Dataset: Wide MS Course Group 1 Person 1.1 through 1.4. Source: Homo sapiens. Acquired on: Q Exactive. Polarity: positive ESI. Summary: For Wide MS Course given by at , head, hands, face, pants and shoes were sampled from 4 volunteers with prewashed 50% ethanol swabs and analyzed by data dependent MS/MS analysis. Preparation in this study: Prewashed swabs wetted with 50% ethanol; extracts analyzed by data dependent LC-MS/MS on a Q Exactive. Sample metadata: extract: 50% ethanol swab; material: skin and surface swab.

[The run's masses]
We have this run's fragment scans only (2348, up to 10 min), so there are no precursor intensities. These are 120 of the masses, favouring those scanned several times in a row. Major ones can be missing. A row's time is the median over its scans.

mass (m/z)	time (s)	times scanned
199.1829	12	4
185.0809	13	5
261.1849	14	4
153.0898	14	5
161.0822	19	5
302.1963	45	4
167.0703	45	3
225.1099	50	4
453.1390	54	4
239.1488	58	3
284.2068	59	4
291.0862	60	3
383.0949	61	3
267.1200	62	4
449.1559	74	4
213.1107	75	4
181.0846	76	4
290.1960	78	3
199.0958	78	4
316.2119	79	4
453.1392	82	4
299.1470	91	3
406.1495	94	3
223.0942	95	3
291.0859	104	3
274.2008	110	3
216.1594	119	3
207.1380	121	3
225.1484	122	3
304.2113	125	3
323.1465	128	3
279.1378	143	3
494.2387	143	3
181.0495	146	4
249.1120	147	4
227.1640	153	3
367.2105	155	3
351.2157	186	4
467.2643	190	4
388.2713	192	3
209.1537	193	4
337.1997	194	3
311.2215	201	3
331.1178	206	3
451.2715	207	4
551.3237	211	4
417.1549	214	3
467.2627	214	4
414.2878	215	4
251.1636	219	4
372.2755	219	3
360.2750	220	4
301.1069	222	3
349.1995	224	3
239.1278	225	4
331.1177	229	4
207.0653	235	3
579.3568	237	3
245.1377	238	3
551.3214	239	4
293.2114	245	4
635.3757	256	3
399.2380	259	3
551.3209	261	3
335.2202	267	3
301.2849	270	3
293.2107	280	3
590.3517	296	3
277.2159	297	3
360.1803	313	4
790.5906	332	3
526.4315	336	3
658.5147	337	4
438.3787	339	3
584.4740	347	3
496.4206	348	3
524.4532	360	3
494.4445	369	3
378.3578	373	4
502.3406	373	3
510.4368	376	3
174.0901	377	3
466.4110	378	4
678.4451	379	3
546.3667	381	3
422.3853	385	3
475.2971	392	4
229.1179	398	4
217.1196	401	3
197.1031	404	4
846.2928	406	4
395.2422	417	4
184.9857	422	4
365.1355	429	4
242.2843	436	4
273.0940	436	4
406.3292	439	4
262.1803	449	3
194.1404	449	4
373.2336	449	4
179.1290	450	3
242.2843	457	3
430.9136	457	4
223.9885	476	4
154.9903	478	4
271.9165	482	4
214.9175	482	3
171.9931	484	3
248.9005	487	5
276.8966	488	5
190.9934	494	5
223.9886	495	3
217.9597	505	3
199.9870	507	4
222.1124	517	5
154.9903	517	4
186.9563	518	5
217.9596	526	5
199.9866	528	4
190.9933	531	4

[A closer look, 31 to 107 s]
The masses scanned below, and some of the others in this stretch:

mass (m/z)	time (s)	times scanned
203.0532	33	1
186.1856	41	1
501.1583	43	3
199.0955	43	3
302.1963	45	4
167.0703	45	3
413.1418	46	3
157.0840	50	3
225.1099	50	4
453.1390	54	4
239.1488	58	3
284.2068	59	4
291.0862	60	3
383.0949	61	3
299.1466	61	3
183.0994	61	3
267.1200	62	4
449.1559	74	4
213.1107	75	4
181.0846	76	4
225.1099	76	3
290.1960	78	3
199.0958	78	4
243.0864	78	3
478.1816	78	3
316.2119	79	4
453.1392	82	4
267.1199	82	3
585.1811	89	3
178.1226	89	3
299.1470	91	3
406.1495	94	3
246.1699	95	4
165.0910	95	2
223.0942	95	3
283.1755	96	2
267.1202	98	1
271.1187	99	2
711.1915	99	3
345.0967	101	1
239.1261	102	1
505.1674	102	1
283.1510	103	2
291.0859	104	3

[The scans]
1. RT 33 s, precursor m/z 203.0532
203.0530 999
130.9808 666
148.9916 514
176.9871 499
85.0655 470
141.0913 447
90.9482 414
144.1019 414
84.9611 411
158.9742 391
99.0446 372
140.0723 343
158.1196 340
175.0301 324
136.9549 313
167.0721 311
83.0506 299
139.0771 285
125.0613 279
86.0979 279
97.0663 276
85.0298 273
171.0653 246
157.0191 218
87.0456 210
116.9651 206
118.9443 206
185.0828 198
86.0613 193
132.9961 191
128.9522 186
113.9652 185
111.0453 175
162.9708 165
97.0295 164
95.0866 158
Tentative composition C7H8N4NaO2+. Another ion of the same compound would help confirm this. Some main peaks are unassigned, so the spectrum may be mixed.

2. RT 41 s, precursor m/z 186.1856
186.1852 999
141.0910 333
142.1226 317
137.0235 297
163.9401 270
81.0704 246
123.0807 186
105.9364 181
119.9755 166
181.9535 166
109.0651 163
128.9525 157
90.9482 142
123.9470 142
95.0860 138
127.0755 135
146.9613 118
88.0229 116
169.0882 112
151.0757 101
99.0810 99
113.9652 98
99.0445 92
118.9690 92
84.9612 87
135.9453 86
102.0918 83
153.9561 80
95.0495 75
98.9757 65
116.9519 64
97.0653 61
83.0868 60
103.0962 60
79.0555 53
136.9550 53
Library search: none. No confident formula. Low-mass fragments fit 142.1226 C8H16NO+, 102.0918 C5H12NO+, 99.0810 C6H11O+.

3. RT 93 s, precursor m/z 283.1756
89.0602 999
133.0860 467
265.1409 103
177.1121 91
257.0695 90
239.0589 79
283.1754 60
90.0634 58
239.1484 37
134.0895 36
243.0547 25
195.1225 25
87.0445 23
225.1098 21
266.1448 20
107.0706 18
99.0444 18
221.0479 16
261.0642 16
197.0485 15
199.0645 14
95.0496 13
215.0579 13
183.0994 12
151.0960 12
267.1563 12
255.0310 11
[M+H]+ of C12H26O7, probably Hexaethylene glycol, OCCOCCOCCOCCOCCOCCO. Estimated probability 0.87. Class: Organooxygen compounds.
Annotated peaks: 283.1754: precursor | 177.1121: C8H17O4+ (*CCOCCOCCOCCO) | 133.0860: C6H13O3+ (*CCOCCOCCO) | 89.0602: C4H9O2+ (*CCOCCO)
Ranked candidates for C12H26O7 [M+H]+: Hexaethylene glycol, OCCOCCOCCOCCOCCOCCO 87% | other 13%

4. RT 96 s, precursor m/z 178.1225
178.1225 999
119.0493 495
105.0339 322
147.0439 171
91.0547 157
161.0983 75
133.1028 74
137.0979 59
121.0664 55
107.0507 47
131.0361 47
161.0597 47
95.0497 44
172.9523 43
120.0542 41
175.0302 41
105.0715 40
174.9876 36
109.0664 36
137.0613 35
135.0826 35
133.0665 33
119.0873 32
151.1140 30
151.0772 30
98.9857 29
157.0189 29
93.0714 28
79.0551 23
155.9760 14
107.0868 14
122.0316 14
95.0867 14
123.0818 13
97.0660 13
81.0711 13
Tentative composition C11H16NO+. Estimated probability 0.81.
Annotated peaks: 178.1225: precursor | 119.0493: C8H7O+ loss of C3H9N | 105.0339: C7H5O+ loss of C4H11N | 95.0497: C6H7O+ loss of C5H9N | 91.0547: C7H7+ loss of C4H9NO | 79.0551: C6H7+ loss of C5H9NO

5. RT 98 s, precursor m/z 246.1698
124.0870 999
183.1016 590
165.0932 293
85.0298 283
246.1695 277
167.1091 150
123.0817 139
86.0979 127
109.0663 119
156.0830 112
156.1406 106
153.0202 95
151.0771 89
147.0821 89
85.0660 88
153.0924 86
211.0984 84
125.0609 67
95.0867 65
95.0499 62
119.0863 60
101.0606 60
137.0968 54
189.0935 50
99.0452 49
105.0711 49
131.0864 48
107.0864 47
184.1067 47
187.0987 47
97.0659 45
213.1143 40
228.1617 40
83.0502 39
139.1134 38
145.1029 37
Tentative composition C12H24NO4+.

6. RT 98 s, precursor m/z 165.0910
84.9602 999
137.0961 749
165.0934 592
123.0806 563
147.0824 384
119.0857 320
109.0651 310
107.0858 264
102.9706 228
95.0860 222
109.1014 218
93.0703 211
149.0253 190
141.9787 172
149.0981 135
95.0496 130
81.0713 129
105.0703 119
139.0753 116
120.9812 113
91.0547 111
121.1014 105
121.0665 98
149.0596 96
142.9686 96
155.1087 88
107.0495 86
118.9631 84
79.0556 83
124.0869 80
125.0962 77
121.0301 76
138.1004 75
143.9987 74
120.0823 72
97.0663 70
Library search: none. No confident formula. Losses from the precursor: CO to 137.0961, CO2 to 121.1014, CH2O2 to 119.0857, C2H4O2 to 105.0703. Low-mass fragments fit 137.0961 C9H13O+, 121.1014 C9H13+, 119.0857 C9H11+, 109.1014 C8H13+, 109.0651 C7H9O+, 107.0858 C8H11+, 107.0495 C7H7O+, 105.0703 C8H9+, 95.0860 C7H11+, 95.0496 C6H7O+, 93.0703 C7H9+, 91.0547 C7H7+.

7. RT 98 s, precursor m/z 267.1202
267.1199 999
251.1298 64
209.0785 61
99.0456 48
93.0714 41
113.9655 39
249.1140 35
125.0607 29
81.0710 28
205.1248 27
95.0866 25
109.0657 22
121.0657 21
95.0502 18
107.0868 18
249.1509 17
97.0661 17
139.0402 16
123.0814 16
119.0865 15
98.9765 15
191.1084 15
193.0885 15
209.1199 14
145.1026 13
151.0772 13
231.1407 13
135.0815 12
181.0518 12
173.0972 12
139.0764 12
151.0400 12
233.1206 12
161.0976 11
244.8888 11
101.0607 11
Tentative composition C12H20NaO5+. Another ion of the same compound would help confirm this.

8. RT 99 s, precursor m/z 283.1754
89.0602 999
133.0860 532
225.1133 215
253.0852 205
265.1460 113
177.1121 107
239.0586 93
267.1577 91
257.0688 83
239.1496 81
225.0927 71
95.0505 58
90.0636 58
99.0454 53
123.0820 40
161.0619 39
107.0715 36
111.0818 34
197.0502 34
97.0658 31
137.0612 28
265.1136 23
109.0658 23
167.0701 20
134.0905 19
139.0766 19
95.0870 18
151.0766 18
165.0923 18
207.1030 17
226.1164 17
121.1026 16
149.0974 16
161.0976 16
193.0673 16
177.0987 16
[M+H]+ of C12H26O7, probably Hexaethylene glycol, OCCOCCOCCOCCOCCOCCO. This scan alone may not settle the call. Estimated probability 0.89.
Annotated peaks: 239.1496: C10H23O6+ loss of C2H4O | 177.1121: C8H17O4+ (*CCOCCOCCOCCO) | 133.0860: C6H13O3+ (*CCOCCOCCO) | 89.0602: C4H9O2+ (*CCOCCO)
Ranked candidates for C12H26O7 [M+H]+: Hexaethylene glycol, OCCOCCOCCOCCOCCOCCO 89% | other 11%

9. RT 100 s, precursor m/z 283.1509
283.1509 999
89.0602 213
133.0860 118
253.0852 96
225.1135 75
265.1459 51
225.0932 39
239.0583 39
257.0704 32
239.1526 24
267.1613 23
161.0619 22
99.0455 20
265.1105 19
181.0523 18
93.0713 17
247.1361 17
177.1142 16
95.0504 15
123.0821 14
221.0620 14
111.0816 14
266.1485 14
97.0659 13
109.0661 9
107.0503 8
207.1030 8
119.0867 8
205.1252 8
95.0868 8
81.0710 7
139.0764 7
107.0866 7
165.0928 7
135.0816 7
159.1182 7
Tentative composition C13H24NaO5+.

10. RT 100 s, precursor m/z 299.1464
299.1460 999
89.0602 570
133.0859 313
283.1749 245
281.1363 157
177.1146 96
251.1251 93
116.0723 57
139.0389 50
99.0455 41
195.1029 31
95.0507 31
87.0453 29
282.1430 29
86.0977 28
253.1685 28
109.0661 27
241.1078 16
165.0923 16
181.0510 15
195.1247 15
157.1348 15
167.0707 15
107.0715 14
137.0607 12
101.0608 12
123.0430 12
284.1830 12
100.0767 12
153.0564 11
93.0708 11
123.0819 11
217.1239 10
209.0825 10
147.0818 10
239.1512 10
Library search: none. No confident formula. Losses from the precursor: H2O to 281.1363. Low-mass fragments fit 133.0859 C6H13O3+, 89.0602 C4H9O2+.

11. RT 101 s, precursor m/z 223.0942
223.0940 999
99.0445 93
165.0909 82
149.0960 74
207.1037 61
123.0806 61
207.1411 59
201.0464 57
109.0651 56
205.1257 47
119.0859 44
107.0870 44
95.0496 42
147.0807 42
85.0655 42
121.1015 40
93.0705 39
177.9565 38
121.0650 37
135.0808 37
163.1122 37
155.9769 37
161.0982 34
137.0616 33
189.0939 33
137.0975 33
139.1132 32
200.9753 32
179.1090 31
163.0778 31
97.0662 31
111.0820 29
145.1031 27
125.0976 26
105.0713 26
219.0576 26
Tentative composition C10H16NaO4+. This scan alone may not settle the call.

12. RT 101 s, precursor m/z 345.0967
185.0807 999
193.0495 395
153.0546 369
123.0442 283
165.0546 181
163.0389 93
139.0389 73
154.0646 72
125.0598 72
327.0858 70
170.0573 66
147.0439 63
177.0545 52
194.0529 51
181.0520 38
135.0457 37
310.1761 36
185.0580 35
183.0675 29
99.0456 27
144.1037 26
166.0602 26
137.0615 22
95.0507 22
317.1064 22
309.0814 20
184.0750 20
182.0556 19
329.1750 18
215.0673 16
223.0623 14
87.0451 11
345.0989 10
C18H17O7+; most likely C18H16O7 as [M+H]+. No structure assigned. Estimated probability 0.81.
Annotated peaks: 345.0989: precursor | 327.0858: C18H15O6+ loss of H2O | 193.0495: C10H9O4+ loss of C8H8O3 | 177.0545: C10H9O3+ loss of C8H8O4 | 165.0546: C9H9O3+ loss of C9H8O4 | 163.0389: C9H7O3+ loss of C9H10O4 | 153.0546: C8H9O3+ loss of C10H8O4 | 147.0439: C9H7O2+ loss of C9H10O5 | 139.0389: C7H7O3+ | 125.0598: C7H9O2+ | 123.0442: C7H7O2+

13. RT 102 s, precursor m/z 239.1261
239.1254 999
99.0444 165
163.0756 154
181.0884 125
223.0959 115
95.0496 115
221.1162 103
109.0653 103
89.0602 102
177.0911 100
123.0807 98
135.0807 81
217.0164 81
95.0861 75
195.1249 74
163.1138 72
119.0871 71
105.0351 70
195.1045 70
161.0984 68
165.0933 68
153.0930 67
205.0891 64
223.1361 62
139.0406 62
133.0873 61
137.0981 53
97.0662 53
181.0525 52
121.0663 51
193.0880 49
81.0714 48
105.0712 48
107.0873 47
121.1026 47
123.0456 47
Tentative composition C11H20NaO4+. The call may need more than this one scan.

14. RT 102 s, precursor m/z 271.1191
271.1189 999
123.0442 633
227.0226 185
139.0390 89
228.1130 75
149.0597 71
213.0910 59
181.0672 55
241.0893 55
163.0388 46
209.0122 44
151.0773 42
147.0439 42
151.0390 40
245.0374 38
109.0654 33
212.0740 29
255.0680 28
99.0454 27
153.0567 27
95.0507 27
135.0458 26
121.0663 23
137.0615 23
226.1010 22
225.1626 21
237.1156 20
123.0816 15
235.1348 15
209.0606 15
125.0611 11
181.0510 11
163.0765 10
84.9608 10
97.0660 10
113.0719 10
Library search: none. No confident formula. Losses from the precursor: HNCO to 228.1130. Low-mass fragments fit 139.0390 C7H7O3+, 123.0442 C7H7O2+, 109.0654 C7H9O+.

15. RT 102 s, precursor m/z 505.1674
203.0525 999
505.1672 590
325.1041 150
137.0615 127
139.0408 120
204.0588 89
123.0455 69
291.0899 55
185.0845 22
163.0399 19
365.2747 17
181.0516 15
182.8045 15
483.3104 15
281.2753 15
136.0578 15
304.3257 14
[M+Na]+ of C23H30O11; a weak lead is Hovetrichoside A, COc1cc(C(CO)C(OC2OC(CO)C(O)C(O)C2O)c2ccc(O)c(OC)c2)ccc1O or something close to it. This scan alone may not settle the call. Estimated probability 0.52.
Annotated peaks: 505.1672: precursor | 325.1041: C17H18NaO5+ loss of C6H12O6 | 203.0525: C6H12NaO6+

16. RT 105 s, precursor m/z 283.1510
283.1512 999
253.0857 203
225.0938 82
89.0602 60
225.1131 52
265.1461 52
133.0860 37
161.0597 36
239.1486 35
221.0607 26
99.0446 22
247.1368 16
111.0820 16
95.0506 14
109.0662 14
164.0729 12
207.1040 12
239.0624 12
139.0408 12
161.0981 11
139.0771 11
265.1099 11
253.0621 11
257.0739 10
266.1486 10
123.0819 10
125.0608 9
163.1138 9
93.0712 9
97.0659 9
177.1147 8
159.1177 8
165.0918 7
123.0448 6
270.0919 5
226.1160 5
Tentative composition C13H24NaO5+.

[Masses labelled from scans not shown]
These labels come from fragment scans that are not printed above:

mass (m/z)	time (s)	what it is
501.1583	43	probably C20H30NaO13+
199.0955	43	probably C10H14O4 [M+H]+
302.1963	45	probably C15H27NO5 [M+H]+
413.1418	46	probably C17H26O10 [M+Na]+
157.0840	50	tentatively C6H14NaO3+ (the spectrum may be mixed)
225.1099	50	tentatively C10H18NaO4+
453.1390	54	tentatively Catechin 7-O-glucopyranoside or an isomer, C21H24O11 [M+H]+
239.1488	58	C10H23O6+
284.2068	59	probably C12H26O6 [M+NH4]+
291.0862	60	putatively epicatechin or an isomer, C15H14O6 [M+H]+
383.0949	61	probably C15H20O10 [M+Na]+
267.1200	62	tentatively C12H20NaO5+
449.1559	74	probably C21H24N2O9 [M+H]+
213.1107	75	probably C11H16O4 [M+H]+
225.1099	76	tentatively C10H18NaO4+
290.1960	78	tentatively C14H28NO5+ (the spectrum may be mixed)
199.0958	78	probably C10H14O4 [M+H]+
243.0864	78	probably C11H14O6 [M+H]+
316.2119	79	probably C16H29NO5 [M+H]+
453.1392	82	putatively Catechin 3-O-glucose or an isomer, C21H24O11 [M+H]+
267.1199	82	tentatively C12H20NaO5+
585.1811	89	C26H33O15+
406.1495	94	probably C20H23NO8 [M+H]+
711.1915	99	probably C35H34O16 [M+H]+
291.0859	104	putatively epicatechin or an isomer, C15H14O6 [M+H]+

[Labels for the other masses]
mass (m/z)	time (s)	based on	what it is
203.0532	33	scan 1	tentatively C7H8N4NaO2+ (the spectrum may be mixed)
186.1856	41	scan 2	not assigned
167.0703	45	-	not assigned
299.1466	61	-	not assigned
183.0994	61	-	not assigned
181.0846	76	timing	probably [M+H-H2O]+ of the molecule that gives 199.0958 (C10H14O4)
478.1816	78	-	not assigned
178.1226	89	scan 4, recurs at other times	tentatively C11H16NO+ (perhaps background, or a peak's tail)
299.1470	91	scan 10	not assigned
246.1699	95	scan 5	tentatively C12H24NO4+
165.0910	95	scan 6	not assigned
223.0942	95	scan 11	tentatively C10H16NaO4+
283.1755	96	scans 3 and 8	likely Hexaethylene glycol, C12H26O7 [M+H]+, usually a lab contaminant
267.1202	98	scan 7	tentatively C12H20NaO5+
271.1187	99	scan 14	not assigned
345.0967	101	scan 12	probably C18H16O7 [M+H]+
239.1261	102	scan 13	tentatively C11H20NaO4+
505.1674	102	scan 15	tentatively Hovetrichoside A or an isomer, C23H30O11 [M+Na]+
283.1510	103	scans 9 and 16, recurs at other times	tentatively C13H24NaO5+ (perhaps background, or a peak's tail)

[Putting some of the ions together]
- At 78 s, 2 masses probably come from one molecule, C10H14O4: 199.0958 [M+H]+ and 181.0846 [M+H-H2O]+.